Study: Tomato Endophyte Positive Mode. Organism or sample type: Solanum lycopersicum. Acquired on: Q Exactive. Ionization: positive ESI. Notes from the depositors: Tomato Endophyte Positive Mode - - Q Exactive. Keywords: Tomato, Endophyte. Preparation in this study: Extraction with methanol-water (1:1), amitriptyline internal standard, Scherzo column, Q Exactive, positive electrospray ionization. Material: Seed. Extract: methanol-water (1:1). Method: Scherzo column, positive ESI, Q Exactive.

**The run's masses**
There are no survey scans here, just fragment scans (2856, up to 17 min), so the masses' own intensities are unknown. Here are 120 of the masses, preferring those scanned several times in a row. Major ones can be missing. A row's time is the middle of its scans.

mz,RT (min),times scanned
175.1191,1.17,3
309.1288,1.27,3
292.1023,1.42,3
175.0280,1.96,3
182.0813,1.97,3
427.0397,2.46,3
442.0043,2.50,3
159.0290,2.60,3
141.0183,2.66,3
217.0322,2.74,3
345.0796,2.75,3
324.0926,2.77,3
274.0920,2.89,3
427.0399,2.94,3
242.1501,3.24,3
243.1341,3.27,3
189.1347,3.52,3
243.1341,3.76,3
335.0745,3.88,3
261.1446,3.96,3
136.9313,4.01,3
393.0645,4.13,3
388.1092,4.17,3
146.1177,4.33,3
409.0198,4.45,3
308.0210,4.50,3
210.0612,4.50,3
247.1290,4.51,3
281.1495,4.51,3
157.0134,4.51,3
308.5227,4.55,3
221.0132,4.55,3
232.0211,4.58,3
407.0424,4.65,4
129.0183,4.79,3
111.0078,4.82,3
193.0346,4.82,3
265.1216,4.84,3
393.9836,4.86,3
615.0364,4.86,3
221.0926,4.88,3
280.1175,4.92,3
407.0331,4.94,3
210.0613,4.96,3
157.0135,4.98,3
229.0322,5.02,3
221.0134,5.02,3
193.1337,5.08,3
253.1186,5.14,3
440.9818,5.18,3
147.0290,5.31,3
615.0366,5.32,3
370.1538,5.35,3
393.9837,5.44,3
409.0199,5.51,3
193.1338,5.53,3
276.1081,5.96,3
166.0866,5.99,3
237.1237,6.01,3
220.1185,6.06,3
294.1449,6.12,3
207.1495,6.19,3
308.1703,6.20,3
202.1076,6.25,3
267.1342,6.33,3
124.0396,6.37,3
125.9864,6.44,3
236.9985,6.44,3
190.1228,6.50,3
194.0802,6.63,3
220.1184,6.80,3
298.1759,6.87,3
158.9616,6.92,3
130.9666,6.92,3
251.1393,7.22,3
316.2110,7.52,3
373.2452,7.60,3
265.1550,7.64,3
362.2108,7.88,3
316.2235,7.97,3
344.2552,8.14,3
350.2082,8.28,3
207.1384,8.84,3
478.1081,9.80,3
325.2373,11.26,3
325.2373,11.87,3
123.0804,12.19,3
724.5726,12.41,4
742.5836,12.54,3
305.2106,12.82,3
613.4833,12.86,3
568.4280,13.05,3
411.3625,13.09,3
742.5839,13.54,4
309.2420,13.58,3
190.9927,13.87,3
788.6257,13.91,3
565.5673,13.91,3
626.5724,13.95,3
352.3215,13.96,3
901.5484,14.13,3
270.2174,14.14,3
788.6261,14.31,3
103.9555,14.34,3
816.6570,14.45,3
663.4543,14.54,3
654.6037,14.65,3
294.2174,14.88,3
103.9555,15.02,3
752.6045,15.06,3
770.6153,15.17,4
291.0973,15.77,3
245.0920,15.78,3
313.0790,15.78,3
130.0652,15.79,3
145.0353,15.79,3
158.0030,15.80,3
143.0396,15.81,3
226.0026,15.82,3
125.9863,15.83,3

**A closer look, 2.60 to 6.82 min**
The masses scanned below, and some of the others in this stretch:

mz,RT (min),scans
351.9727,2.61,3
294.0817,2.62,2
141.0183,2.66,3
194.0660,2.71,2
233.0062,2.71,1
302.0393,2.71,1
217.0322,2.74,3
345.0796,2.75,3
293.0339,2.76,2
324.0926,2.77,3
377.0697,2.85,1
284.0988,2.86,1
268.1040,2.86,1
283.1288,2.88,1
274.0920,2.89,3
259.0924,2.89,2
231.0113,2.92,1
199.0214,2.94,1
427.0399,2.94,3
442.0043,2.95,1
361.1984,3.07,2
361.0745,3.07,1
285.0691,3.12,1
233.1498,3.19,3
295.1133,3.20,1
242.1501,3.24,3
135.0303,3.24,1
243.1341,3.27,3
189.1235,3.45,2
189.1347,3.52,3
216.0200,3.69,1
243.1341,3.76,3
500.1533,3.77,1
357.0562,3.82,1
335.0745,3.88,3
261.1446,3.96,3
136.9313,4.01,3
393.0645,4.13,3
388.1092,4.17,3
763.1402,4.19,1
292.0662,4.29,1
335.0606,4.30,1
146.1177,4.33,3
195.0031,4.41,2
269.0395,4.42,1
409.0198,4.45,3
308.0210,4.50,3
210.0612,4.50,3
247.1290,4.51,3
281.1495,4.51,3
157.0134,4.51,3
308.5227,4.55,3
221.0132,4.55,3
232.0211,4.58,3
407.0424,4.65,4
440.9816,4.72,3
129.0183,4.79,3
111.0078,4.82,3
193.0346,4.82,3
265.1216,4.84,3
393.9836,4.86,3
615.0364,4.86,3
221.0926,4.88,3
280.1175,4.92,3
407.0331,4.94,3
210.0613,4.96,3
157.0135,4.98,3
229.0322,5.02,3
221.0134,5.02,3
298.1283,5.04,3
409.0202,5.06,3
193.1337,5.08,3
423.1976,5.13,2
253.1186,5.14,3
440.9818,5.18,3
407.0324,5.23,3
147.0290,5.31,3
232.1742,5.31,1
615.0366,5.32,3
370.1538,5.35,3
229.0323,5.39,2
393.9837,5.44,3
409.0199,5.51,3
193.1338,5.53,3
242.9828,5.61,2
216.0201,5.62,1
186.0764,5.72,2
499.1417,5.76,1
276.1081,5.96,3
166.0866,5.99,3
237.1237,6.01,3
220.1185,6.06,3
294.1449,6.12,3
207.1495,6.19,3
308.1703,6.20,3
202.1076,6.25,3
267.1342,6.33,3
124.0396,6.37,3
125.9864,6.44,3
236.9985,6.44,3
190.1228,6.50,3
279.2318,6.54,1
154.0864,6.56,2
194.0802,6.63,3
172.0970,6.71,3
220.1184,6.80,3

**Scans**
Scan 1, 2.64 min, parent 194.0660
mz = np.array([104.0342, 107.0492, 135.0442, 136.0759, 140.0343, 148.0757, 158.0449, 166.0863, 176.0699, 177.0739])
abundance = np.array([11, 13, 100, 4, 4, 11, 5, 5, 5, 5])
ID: Tentative composition C6H12NO6+.

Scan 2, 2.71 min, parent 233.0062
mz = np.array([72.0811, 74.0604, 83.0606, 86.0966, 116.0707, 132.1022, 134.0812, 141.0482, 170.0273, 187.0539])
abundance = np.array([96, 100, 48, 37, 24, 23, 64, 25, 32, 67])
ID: No annotation.

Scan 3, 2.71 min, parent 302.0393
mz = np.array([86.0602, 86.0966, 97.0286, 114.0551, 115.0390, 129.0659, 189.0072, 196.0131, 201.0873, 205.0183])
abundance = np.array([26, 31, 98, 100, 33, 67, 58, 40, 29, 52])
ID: Small ions: 115.0390 C5H7O3+, 97.0286 C5H5O2+, 86.0966 C5H12N+, 86.0602 C4H8NO+. Often a marker: 86.0966 (leucine or isoleucine immonium); isomers are possible.

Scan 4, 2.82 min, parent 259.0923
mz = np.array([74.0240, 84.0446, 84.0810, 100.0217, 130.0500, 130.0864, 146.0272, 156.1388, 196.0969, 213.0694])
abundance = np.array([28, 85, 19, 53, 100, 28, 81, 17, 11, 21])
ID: Composition C10H15N2O6+; not identified further. A better scan would help confirm this. (p = 0.98).
Peaks:
74.0240 = C2H4NO2+ (C8H11NO4 lost)
84.0446 = C4H6NO+ (C6H9NO5 lost)
84.0810 = C5H10N+ (C5H5NO6 lost)
130.0500 = C5H8NO3+ (C5H7NO3 lost)
130.0864 = C6H12NO2+ (C4H3NO4 lost)

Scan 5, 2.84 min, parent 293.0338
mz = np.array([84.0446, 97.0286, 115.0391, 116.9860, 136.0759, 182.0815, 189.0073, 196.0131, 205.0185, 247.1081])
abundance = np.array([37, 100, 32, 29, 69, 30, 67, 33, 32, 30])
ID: Reads as calcium adduct ion (CaC9H16NO5Cl+). (p = 0.62)

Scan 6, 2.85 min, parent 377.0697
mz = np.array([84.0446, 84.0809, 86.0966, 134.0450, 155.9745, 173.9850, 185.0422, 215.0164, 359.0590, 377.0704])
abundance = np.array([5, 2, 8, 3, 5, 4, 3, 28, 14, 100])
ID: Mass differences fit H2O to 359.0590, C6H10O5 to 215.0164. Small ions: 86.0966 C5H12N+, 84.0809 C5H10N+, 84.0446 C4H6NO+. Often a marker: 86.0966 (leucine or isoleucine immonium), 84.0446 (glutamate or glutamine fragment); isomers are possible.

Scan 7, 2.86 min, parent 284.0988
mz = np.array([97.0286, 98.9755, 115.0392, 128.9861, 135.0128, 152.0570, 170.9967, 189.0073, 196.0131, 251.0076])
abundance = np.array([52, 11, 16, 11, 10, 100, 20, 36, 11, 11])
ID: Ion C10H14N5O5+, likely [M+H]+ of C10H13N5O5; structure open. (p = 0.73).
Peaks:
97.0286 = C5H5O2+ (C5H9N5O3 lost)
115.0392 = C5H7O3+ (C5H7N5O2 lost)
152.0570 = C5H6N5O+ (C5H8O4 lost)

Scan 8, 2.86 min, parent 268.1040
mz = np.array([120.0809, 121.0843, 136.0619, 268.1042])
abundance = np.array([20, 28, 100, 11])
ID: Ion C10H14N5O4+, likely [M+H]+ of C10H13N5O4; structure open. (p = 0.77).
Chance of each structure for C10H13N5O4 [M+H]+:
Adenosine, Nc1ncnc2c1ncn2C1OC(CO)C(O)C1O: 0.27
2-(hydroxymethyl)-5-(2-imino-1H-purin-9-yl)oxolane-3,4-diol, N=c1nc2c(c[nH]1)ncn2C1OC(CO)C(O)C1O: 0.06
2-(6-aminopurin-9-yl)-5-methoxyoxolane-3,4-diol, COC1OC(n2cnc3c(N)ncnc32)C(O)C1O: 0.05
not listed: 0.62
Peaks:
120.0809 = C8H10N+ (C2H4N4O4 lost)
136.0619 = C5H6N5+ (C5H8O4 lost)
268.1042 = C10H14N5O4+ (precursor)

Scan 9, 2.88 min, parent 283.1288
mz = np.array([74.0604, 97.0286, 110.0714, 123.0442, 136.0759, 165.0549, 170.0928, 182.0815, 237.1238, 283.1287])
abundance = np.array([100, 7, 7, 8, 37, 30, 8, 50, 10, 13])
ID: [M+H]+ of C13H18N2O5; probably Thr-Tyr, CC(O)C(N)C(=O)NC(Cc1ccc(O)cc1)C(=O)O or a near isomer. (p = 0.75). Likely class: Carboxylic acids and derivatives.
Peaks:
74.0604 = C3H8NO+
97.0286 = C5H5O2+ (C8H14N2O3 lost)
123.0442 = C7H7O2+ (C6H12N2O3 lost)
136.0759 = C8H10NO+ (C5H9NO4 lost)
165.0549 = C9H9O3+ (C4H10N2O2 lost)
182.0815 = C9H12NO3+ (C4H7NO2 lost)
237.1238 = C12H17N2O3+ (CH2O2 lost)
283.1287 = C13H19N2O5+ (precursor)

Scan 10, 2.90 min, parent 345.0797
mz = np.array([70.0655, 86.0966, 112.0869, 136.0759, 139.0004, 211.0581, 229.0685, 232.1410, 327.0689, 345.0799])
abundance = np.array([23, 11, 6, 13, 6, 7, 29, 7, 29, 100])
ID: Mass differences fit H2O to 327.0689. Small ions: 136.0759 C8H10NO+, 112.0869 C5H10N3+, 86.0966 C5H12N+, 70.0655 C4H8N+. Often a marker: 136.0759 (tyrosine immonium), 86.0966 (leucine or isoleucine immonium), 70.0655 (proline immonium); isomers are possible. Formula candidates: C10H13N6O8+, score 0.10.

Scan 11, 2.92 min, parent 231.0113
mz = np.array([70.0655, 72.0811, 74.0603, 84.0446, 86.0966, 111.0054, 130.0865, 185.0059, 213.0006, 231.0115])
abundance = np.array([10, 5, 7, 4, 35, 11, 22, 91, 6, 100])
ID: Mass differences fit CH2O2 to 185.0059.

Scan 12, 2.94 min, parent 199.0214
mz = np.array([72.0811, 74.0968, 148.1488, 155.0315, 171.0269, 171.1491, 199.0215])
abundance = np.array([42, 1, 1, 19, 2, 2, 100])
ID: Ion C6H8NaO6+, likely [M+Na]+ of C6H8O6; structure open.

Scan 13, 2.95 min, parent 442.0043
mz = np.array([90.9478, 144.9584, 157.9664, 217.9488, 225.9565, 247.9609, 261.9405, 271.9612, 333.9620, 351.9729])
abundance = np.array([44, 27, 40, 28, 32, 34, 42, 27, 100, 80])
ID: Reads as inorganic or metal-containing ion. (p = 0.80)

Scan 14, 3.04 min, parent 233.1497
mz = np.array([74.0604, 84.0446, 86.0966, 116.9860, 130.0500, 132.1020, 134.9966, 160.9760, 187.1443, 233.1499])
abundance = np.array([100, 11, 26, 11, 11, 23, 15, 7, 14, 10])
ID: Ion C10H21N2O4+, likely [M+H]+ of C10H20N2O4; structure open. (p = 0.93). Likely class: Carboxylic acids and derivatives.
Peaks:
74.0604 = C3H8NO+ (C7H13NO3 lost)
84.0446 = C4H6NO+ (C6H15NO3 lost)
86.0966 = C5H12N+ (C5H9NO4 lost)
130.0500 = C5H8NO3+ (C5H13NO lost)
132.1020 = C6H14NO2+ (C4H7NO2 lost)
187.1443 = C9H19N2O2+ (CH2O2 lost)
233.1499 = C10H21N2O4+ (precursor)

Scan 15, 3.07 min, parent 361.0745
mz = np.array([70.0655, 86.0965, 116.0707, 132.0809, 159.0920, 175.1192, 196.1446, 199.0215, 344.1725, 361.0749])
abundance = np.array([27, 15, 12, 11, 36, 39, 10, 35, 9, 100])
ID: Mass differences fit C6H10O5 to 199.0215. Small ions: 159.0920 C10H11N2+, 132.0809 C9H10N+, 116.0707 C5H10NO2+, 86.0965 C5H12N+, 70.0655 C4H8N+. Often a marker: 159.0920 (tryptophan immonium), 86.0965 (leucine or isoleucine immonium), 70.0655 (proline immonium); isomers are possible.

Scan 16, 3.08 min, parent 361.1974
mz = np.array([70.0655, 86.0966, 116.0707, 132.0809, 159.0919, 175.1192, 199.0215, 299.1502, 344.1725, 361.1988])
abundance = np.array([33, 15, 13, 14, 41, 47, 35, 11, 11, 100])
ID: Tentatively tryptophylarginine, NC(N)=NCCCC(NC(=O)C(N)Cc1c[nH]c2ccccc12)C(=O)O or a related isomer (C17H24N6O3, [M+H]+). (p = 0.55). Likely class: Carboxylic acids and derivatives.
Peaks:
70.0655 = C4H8N+
86.0966 = C5H12N+
116.0707 = C5H10NO2+
132.0809 = C9H10N+
159.0919 = C10H11N2+
175.1192 = C6H15N4O2+ (C11H10N2O lost)
299.1502 = C16H19N4O2+ (CH6N2O lost)
344.1725 = C17H22N5O3+ (NH3 lost)
361.1988 = C17H25N6O3+ (precursor)

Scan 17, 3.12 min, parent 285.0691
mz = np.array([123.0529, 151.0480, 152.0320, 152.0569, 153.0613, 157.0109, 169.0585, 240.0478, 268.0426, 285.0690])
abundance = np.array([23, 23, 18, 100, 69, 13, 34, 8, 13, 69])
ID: Tentative composition C9H14N2NaO7+.

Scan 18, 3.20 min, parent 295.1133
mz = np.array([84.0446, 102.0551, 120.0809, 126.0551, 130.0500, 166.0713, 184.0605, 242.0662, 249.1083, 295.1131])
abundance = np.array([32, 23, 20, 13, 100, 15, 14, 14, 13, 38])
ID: Tentative composition C10H19N2O8+. (p = 0.72). Likely class: Carboxylic acids and derivatives.
Peaks:
84.0446 = C4H6NO+
102.0551 = C4H8NO2+ (C6H11NO6 lost)
120.0809 = C8H10N+
126.0551 = C6H8NO2+ (C4H11NO6 lost)
130.0500 = C5H8NO3+ (C5H11NO5 lost)
166.0713 = C5H12NO5+ (C5H7NO3 lost)
184.0605 = C8H10NO4+
242.0662 = C10H12NO6+ (2 H2O + NH3 lost)
249.1083 = C9H17N2O6+ (CH2O2 lost)
295.1131 = C10H19N2O8+ (precursor)

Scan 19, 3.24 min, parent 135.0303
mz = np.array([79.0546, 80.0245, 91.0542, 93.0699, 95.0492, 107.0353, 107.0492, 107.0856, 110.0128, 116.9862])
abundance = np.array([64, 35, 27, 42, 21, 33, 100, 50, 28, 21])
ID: Composition C5H3N4O+; not identified further. A better scan would help confirm this. Some main peaks are unassigned, so the spectrum may be mixed.

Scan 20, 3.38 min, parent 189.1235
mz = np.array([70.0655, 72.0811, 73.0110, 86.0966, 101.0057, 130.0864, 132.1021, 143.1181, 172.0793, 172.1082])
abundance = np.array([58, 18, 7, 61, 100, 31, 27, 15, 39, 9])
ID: Ion C8H17N2O3+, likely [M+H]+ of C8H16N2O3; structure open. (p = 0.97). Likely class: Carboxylic acids and derivatives.
Chance of each structure for C8H16N2O3 [M+H]+:
Gly-Leu, CC(C)CC(NC(=O)CN)C(=O)O: 0.13
Gly-Ile, CCC(C)C(NC(=O)CN)C(=O)O: 0.06
not listed: 0.81
Peaks:
70.0655 = C4H8N+ (C4H9NO3 lost)
72.0811 = C4H10N+ (C4H7NO3 lost)
86.0966 = C5H12N+ (C3H5NO3 lost)
130.0864 = C6H12NO2+ (C2H5NO lost)
132.1021 = C6H14NO2+ (C2H3NO lost)
143.1181 = C7H15N2O+ (CH2O2 lost)

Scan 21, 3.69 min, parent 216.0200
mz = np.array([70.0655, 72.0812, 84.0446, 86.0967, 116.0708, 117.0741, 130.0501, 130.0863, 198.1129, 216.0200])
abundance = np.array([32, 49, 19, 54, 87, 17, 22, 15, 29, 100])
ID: Not annotated.

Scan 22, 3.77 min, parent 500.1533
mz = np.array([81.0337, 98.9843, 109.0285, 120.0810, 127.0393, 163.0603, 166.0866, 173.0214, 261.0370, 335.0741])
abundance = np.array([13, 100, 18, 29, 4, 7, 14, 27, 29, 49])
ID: Formula candidates: C23H27NNaO10+, score 0.61. Top candidate: [M+Na]+ of C23H27NO10. Assuming C23H27NNaO10+: peaks explained: 335.0741 C14H16NaO8+, 261.0370 C11H10NaO6+, 173.0214 C8H6NaO3+, 166.0866 C9H12NO2+, 163.0603 C6H11O5+, 127.0393 C6H7O3+, 120.0810 C8H10N+, 109.0285 C6H5O2+, 81.0337 C5H5O+.

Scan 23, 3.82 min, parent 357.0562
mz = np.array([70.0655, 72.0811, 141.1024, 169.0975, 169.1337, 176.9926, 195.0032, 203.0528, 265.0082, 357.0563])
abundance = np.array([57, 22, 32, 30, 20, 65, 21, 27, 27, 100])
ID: Mass differences fit C6H10O5 to 195.0032, C6H12O6 to 176.9926. Small ions: 141.1024 C7H13N2O+, 72.0811 C4H10N+, 70.0655 C4H8N+. Often a marker: 70.0655 (proline immonium); isomers are possible.

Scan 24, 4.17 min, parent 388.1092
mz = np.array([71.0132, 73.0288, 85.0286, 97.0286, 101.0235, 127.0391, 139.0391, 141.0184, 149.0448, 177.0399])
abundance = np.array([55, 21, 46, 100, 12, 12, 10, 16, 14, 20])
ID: Ion C12H22NO13+, likely [M+NH4]+ of C12H18O13; structure open. (p = 0.85).
Chance of each structure for C12H18O13 [M+NH4]+:
O=CC(O)C(O)C(O)C(O)C(=O)OC(C=O)C(O)C(O)C(O)C(=O)O: 0.23
Digalacturonate, O=C(O)C1OC(OC2C(C(=O)O)OC(O)C(O)C2O)C(O)C(O)C1O: 0.17
not listed: 0.60
Peaks:
71.0132 = C3H3O2+
73.0288 = C3H5O2+
85.0286 = C4H5O2+
97.0286 = C5H5O2+
101.0235 = C4H5O3+
127.0391 = C6H7O3+
139.0391 = C7H7O3+
141.0184 = C6H5O4+
149.0448 = C5H9O5+
177.0399 = C6H9O6+

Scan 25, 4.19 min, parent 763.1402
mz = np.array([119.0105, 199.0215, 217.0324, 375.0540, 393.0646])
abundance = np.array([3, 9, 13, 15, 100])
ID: Comes out with scan 24, and the two masses fit one molecule, C12H18O13, as [M+NH4]+ there and [2M+Na]+ here. The ion is then C24H36NaO26+.
Peaks:
199.0215 = C6H8NaO6+
217.0324 = C6H10NaO7+
375.0540 = C12H16NaO12+
393.0646 = C12H18NaO13+

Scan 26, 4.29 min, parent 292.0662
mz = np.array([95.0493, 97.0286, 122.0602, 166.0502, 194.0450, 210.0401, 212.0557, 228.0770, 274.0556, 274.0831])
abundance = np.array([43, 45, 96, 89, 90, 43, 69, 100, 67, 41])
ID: Mass differences fit H2O to 274.0556. Small ions: 97.0286 C5H5O2+.

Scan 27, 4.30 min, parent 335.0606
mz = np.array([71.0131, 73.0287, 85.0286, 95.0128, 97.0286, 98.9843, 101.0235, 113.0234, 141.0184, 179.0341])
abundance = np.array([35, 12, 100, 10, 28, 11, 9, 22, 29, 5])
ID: Tentative composition C12H15O11+. (p = 0.50).
Peaks:
71.0131 = C3H3O2+
73.0287 = C3H5O2+
85.0286 = C4H5O2+
95.0128 = C5H3O2+
97.0286 = C5H5O2+
101.0235 = C4H5O3+
113.0234 = C5H5O3+
141.0184 = C6H5O4+ (C6H10O7 lost)
179.0341 = C9H7O4+ (C3H8O7 lost)

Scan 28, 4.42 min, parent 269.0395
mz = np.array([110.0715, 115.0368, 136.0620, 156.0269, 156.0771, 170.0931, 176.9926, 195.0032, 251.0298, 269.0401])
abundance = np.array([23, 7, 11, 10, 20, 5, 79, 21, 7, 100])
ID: Tentative composition C6H15NaO8P+. Another ion of the same compound would help confirm this. (p = 0.73).
Peaks:
115.0368 = C3H8NaO3+ (C3H7O5P lost)
176.9926 = C3H7NaO5P+ (C3H8O3 lost)
195.0032 = C3H9NaO6P+ (C3H6O2 lost)
251.0298 = C6H13NaO7P+ (H2O lost)
269.0401 = C6H15NaO8P+ (precursor)

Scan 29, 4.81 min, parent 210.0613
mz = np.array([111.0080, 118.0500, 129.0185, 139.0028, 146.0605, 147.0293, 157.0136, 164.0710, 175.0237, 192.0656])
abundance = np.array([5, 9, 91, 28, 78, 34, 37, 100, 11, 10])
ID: Tentatively Citric acid, O=C(O)CC(O)(CC(=O)O)C(=O)O (C6H8O7, [M+NH4]+). (p = 0.64). Likely class: Carboxylic acids and derivatives.
Chance of each structure for C6H8O7 [M+NH4]+:
Citric acid, O=C(O)CC(O)(CC(=O)O)C(=O)O: 0.64
2-(dioxiran-3-ylmethyl)-2-hydroxybutanedioic acid, O=C(O)CC(O)(CC1OO1)C(=O)O: 0.11
2-[(3R)-3,5,5-trihydroxy-2-oxooxolan-3-yl]acetic acid, O=C(O)CC1(O)CC(O)(O)OC1=O: 0.06
1-hydroxypropane-1,1,3-tricarboxylic acid, O=C(O)CCC(O)(C(=O)O)C(=O)O: 0.05
not listed: 0.14
Peaks:
111.0080 = C5H3O3+
129.0185 = C5H5O4+
147.0293 = C5H7O5+ (CH5NO2 lost)
157.0136 = C6H5O5+ (2 H2O + NH3 lost)
175.0237 = C6H7O6+ (H2O + NH3 lost)

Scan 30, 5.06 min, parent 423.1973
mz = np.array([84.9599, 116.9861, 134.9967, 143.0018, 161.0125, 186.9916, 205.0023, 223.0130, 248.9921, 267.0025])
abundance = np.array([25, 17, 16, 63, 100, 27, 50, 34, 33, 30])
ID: Reads as metal adduct ion. (p = 0.53)

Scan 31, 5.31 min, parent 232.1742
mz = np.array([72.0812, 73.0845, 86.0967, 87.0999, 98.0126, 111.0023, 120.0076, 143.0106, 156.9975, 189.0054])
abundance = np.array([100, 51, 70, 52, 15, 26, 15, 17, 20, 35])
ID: Composition C11H23N2O3+; not identified further. The selected precursor is its M+1 isotope peak.

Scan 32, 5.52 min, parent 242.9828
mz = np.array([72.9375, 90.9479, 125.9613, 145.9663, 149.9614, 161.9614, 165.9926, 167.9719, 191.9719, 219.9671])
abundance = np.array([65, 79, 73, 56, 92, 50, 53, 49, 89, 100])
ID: Reads as inorganic or metal-containing ion. (p = 0.80)

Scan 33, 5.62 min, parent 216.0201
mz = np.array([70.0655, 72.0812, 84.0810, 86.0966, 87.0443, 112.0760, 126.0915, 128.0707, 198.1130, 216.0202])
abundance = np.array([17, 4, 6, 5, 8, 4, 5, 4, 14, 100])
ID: No annotation.

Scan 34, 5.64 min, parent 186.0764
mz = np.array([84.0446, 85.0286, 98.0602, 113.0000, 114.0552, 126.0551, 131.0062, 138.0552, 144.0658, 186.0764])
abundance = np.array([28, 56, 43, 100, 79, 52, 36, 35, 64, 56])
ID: Composition C8H12NO4+; not identified further. (p = 1.00).
Peaks:
84.0446 = C4H6NO+ (C4H6O3 lost)
85.0286 = C4H5O2+ (C4H7NO2 lost)
98.0602 = C5H8NO+ (C3H4O3 lost)
114.0552 = C5H8NO2+ (C3H4O2 lost)
126.0551 = C6H8NO2+ (C2H4O2 lost)
138.0552 = C7H8NO2+ (CH4O2 lost)
144.0658 = C6H10NO3+ (C2H2O lost)
186.0764 = C8H12NO4+ (precursor)

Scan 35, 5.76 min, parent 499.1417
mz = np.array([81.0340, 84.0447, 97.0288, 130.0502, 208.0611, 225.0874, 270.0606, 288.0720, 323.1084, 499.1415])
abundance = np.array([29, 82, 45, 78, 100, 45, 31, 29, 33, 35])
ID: Ion C17H27N2O15+, likely [M+H]+ of C17H26N2O15; structure open. (p = 0.80).
Peaks:
81.0340 = C5H5O+
84.0447 = C4H6NO+
97.0288 = C5H5O2+
130.0502 = C5H8NO3+
208.0611 = C10H10NO4+
225.0874 = C10H13N2O4+
270.0606 = C11H12NO7+
288.0720 = C11H14NO8+
323.1084 = C11H19N2O9+ (C6H8O6 lost)
499.1415 = C17H27N2O15+ (precursor)

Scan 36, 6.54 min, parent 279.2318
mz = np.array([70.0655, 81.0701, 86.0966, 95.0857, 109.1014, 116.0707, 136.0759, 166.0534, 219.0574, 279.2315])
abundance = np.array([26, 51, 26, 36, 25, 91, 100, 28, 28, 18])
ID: Small ions: 109.1014 C8H13+, 95.0857 C7H11+, 86.0966 C5H12N+, 81.0701 C6H9+, 70.0655 C4H8N+. Often a marker: 86.0966 (leucine or isoleucine immonium), 70.0655 (proline immonium); isomers are possible.

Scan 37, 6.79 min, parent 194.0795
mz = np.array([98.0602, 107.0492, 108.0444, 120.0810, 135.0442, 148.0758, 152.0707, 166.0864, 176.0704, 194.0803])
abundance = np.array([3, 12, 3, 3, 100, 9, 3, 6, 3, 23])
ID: Small ions: 107.0492 C7H7O+. Formula candidates: C8H13NNaO3+, score 0.08.

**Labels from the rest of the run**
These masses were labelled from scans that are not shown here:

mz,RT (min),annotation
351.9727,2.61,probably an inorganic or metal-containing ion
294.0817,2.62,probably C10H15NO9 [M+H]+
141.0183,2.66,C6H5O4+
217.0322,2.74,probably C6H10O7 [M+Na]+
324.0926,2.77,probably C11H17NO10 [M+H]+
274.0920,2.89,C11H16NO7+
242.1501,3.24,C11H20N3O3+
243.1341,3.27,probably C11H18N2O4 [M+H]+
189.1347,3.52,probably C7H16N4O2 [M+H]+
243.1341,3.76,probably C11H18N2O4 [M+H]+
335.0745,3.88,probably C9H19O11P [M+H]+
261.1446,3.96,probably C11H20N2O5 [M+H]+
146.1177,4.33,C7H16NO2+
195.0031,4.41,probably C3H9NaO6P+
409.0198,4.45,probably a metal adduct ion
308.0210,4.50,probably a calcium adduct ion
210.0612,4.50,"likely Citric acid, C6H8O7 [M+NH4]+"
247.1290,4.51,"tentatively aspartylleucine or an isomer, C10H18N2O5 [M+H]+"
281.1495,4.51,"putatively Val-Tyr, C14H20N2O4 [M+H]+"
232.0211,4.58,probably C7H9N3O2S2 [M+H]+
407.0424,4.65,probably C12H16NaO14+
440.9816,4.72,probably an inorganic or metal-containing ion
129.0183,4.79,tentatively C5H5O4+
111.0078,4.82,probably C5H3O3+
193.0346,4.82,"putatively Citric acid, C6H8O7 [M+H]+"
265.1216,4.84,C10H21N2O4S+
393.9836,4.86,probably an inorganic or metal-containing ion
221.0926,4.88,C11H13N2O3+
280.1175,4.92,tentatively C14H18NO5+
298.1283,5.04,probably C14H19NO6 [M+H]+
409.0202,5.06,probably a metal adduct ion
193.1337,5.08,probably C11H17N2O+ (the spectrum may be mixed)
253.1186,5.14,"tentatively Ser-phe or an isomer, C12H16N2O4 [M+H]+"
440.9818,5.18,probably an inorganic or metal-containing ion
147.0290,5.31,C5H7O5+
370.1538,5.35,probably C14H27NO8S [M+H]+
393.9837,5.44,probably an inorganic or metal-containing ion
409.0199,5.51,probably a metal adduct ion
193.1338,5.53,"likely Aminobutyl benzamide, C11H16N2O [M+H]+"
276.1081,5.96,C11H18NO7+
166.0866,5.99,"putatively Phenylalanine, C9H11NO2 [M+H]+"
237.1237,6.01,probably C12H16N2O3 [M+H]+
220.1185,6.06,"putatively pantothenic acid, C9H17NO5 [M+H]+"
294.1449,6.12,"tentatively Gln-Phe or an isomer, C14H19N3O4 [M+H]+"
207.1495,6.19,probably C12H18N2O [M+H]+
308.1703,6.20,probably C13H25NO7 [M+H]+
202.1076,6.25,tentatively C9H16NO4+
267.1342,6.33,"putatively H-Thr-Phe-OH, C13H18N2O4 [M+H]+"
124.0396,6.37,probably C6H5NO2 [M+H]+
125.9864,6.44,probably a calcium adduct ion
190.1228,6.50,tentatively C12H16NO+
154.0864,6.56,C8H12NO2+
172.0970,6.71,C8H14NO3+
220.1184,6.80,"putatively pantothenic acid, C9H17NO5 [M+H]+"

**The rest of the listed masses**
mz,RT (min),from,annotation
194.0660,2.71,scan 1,tentatively C6H12NO6+
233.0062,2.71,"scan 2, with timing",probably [M+K]+ of the molecule that gives 217.0322 (C6H10O7)
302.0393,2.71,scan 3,unknown
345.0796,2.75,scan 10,unknown
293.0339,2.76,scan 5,probably a calcium adduct ion
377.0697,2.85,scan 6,unknown
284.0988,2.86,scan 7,probably C10H13N5O5 [M+H]+
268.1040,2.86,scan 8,probably C10H13N5O4 [M+H]+
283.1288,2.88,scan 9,"likely Thr-Tyr or an isomer, C13H18N2O5 [M+H]+"
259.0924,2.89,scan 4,probably C10H15N2O6+
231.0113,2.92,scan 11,unknown
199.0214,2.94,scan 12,probably C6H8O6 [M+Na]+
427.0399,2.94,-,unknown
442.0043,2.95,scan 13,probably an inorganic or metal-containing ion
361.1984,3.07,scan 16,"tentatively tryptophylarginine or an isomer, C17H24N6O3 [M+H]+"
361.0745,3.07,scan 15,unknown
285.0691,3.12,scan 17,tentatively C9H14N2NaO7+
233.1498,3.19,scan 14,probably C10H20N2O4 [M+H]+
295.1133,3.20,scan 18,tentatively C10H19N2O8+
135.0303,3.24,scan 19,probably C5H3N4O+ (the spectrum may be mixed)
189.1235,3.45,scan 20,probably C8H16N2O3 [M+H]+
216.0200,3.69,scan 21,unknown
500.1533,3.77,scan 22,unknown
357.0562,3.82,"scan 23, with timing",probably [M+Na]+ of the molecule that gives 335.0745 (C9H19O11P)
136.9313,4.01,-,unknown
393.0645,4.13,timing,probably [M+Na]+ of the molecule that gives 388.1092 (C12H18O13)
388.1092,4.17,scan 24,probably C12H18O13 [M+NH4]+
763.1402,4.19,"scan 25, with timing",probably [2M+Na]+ of the molecule that gives 388.1092 (C12H18O13)
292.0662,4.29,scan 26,unknown
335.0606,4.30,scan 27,tentatively C12H15O11+
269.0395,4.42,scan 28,tentatively C6H15NaO8P+
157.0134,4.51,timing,probably [M+H-2H2O]+ of the molecule that gives 210.0612 (likely Citric acid)
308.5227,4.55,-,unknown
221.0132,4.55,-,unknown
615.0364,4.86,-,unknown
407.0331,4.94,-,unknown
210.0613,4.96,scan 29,"tentatively Citric acid, C6H8O7 [M+NH4]+"
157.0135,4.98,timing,probably [M+H-2H2O]+ of the molecule that gives 210.0613 (tentatively Citric acid)
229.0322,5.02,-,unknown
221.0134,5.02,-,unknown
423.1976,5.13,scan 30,probably a metal adduct ion
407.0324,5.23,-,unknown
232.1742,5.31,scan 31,perhaps an isotope peak of C11H23N2O3+
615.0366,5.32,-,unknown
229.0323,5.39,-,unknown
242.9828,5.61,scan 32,probably an inorganic or metal-containing ion
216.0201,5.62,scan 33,unknown
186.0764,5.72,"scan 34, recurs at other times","C8H12NO4+ (perhaps background, or a peak's tail)"
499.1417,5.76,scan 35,probably C17H26N2O15 [M+H]+
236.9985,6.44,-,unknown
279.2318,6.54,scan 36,unknown
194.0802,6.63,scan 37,unknown

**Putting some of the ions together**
- At 2.74 min, 2 masses probably come from one molecule, C6H10O7: 217.0322 [M+Na]+ and 233.0062 [M+K]+.
- At 3.88 min, 2 masses probably come from one molecule, C9H19O11P: 335.0745 [M+H]+ and 357.0562 [M+Na]+.
- At 4.17 min, 3 masses probably come from one molecule, C12H18O13: 388.1092 [M+NH4]+, 393.0645 [M+Na]+ and 763.1402 [2M+Na]+.
- At 4.50 min, 2 masses probably come from one molecule, likely Citric acid (C6H8O7): 210.0612 [M+NH4]+ and 157.0134 [M+H-2H2O]+.
- At 4.96 min, 2 masses probably come from one molecule, tentatively Citric acid (C6H8O7): 210.0613 [M+NH4]+ and 157.0135 [M+H-2H2O]+.